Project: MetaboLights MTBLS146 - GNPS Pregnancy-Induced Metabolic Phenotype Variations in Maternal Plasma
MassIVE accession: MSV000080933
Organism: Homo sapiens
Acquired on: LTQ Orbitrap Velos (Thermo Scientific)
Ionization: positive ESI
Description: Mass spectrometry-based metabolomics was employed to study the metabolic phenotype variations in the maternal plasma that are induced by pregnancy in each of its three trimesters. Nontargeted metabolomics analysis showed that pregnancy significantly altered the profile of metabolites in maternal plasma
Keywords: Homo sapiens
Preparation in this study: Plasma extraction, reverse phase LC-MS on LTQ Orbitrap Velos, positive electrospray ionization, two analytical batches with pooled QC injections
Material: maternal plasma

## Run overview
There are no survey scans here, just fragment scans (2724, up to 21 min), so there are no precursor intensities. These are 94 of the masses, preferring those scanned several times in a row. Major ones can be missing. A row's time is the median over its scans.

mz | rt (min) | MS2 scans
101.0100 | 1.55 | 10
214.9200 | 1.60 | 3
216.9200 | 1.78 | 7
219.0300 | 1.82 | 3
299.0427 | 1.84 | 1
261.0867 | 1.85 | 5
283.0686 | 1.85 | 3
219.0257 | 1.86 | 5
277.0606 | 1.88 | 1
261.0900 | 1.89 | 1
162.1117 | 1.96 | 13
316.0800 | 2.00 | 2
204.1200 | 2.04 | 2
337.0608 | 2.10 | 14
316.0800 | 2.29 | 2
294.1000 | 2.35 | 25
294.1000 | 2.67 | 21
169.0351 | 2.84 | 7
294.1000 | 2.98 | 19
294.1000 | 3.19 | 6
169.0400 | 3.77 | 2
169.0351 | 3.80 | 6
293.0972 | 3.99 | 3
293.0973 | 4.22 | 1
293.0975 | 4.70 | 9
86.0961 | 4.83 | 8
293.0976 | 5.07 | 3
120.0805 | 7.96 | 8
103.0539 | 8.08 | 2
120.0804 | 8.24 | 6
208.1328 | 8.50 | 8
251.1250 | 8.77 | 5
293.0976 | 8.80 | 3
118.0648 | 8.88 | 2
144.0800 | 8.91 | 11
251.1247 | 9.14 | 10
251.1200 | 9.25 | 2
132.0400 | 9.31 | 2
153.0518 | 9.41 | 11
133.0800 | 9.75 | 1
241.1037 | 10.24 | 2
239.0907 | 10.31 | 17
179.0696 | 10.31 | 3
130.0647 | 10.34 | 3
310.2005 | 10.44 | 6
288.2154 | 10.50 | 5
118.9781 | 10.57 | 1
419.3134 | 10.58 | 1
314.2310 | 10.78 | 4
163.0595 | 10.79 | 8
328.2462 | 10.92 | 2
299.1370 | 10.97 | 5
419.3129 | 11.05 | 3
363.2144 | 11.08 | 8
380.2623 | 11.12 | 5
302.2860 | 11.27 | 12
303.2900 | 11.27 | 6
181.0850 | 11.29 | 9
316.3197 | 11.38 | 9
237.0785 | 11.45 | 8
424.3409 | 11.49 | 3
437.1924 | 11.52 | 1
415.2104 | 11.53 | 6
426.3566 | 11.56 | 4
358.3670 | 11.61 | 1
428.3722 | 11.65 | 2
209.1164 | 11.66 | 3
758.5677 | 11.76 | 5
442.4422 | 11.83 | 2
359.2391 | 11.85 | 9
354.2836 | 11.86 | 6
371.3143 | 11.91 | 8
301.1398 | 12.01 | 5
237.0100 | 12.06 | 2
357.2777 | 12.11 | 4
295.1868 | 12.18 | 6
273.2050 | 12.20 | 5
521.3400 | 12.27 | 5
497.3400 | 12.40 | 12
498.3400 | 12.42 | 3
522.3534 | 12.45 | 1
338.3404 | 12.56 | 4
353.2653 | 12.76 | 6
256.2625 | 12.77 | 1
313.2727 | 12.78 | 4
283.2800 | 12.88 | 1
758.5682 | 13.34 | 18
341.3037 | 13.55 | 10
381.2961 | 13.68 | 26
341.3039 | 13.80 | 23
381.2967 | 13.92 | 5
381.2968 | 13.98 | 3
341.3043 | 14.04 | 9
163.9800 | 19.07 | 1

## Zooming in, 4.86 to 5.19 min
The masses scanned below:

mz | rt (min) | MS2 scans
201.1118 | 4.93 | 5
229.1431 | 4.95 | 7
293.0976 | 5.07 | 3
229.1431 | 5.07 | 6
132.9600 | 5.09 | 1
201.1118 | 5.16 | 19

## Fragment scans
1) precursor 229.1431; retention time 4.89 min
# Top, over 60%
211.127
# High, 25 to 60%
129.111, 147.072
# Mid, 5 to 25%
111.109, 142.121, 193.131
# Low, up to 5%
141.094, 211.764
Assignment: Tentative composition C12H21O4+. A better scan would help confirm this. Much of the strong signal is not assigned to this ion.

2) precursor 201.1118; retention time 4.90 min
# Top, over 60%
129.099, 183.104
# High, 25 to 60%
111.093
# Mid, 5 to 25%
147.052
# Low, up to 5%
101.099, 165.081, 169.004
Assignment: Tentative composition C10H17O4+. A better scan would help confirm this. Much of the strong signal is not assigned to this ion.

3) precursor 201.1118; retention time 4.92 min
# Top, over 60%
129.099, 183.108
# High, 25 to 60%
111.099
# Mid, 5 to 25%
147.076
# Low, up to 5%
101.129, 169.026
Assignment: Tentative composition C10H17O4+. A better scan would help confirm this. Much of the strong signal is not assigned to this ion.

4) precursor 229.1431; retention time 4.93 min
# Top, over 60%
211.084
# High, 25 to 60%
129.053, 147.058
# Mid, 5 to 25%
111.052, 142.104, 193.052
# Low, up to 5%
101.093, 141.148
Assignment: Ion formula C12H21O4+; adduct and structure open. A better scan would help confirm this. Much of the strong signal is not assigned to this ion.

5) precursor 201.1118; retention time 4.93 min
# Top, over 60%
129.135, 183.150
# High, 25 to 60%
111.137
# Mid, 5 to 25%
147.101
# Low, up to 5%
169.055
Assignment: Tentative composition C10H17O4+. A better scan would help confirm this. Much of the strong signal is not assigned to this ion.

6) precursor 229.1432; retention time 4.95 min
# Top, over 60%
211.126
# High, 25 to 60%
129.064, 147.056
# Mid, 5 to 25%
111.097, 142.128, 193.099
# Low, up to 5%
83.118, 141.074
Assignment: Tentative composition C12H21O4+. A better scan would help confirm this. Much of the strong signal is not assigned to this ion.

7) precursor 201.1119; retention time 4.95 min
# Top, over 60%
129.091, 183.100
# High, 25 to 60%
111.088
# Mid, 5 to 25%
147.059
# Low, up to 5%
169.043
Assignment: Tentative composition C10H17O4+. A better scan would help confirm this.

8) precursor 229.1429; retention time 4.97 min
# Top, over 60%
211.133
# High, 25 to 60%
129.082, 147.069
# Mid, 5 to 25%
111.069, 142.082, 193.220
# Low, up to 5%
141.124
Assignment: Tentative composition C12H21O4+. A better scan would help confirm this. Much of the strong signal is not assigned to this ion.

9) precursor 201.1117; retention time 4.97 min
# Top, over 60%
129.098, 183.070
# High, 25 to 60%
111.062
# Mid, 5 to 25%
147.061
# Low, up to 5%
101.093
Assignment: Tentative composition C10H17O4+. A better scan would help confirm this. Much of the strong signal is not assigned to this ion.

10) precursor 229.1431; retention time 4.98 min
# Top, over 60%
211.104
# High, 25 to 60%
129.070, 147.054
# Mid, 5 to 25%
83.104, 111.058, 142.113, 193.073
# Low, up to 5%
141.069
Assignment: Tentative composition C12H21O4+. A better scan would help confirm this. Much of the strong signal is not assigned to this ion.

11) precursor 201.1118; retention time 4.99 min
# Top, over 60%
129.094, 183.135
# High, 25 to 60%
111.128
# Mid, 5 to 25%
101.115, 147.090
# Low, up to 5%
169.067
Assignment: Tentative composition C10H17O4+. A better scan would help confirm this. Much of the strong signal is not assigned to this ion.

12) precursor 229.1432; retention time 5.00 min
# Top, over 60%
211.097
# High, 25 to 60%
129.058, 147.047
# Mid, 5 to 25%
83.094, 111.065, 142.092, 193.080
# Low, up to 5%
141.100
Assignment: Tentative composition C12H21O4+. A better scan would help confirm this. Much of the strong signal is not assigned to this ion.

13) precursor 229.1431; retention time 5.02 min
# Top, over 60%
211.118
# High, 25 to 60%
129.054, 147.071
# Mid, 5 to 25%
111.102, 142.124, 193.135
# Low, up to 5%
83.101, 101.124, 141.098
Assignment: Ion formula C12H21O4+; adduct and structure open. A better scan would help confirm this. Much of the strong signal is not assigned to this ion.

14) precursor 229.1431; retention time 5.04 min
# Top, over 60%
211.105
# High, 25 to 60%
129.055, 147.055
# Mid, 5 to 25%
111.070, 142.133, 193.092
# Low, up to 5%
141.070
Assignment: Tentative composition C12H21O4+. A better scan would help confirm this. Much of the strong signal is not assigned to this ion.

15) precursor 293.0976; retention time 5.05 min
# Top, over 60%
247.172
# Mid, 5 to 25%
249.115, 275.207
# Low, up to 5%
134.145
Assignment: Tentative composition C10H17N2O8+. Another ion of the same compound would help confirm this. Much of the strong signal is not assigned to this ion.

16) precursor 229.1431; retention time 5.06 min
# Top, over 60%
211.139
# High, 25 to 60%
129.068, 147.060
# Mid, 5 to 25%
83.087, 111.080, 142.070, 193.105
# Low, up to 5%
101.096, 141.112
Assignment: Tentative composition C12H21O4+. A better scan would help confirm this. Much of the strong signal is not assigned to this ion.

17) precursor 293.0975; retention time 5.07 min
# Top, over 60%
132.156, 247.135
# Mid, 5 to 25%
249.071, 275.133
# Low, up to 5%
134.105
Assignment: Tentative composition C10H17N2O8+. Another ion of the same compound would help confirm this. Much of the strong signal is not assigned to this ion.

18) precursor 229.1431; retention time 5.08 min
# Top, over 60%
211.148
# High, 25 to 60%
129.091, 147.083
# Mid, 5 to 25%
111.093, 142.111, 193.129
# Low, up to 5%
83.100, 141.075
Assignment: Tentative composition C12H21O4+. A better scan would help confirm this. Much of the strong signal is not assigned to this ion.

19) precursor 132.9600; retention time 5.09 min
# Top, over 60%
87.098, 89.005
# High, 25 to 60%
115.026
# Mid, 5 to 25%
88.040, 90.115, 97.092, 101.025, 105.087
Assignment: Reads as inorganic or metal-containing ion. A better scan would help confirm this.

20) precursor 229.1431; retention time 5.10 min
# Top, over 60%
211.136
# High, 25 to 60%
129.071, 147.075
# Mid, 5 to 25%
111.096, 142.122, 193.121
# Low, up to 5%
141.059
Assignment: Tentative composition C12H21O4+. A better scan would help confirm this.

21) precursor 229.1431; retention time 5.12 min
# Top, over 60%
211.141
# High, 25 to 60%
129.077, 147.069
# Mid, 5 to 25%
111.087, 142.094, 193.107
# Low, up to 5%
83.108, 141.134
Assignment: Tentative composition C12H21O4+. A better scan would help confirm this. Much of the strong signal is not assigned to this ion.

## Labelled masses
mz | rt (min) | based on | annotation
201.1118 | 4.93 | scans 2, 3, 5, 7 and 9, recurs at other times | tentatively C10H17O4+ (the spectrum may be mixed) (perhaps background, or a peak's tail)
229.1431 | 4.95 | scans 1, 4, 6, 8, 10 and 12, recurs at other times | tentatively C12H21O4+ (the spectrum may be mixed) (perhaps background, or a peak's tail)
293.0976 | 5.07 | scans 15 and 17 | tentatively C10H17N2O8+ (the spectrum may be mixed)
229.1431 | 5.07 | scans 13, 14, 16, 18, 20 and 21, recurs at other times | probably C12H21O4+ (the spectrum may be mixed) (perhaps background, or a peak's tail)
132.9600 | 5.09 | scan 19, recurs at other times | probably an inorganic or metal-containing ion (perhaps background, or a peak's tail)
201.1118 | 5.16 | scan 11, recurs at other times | tentatively C10H17O4+ (the spectrum may be mixed) (perhaps background, or a peak's tail)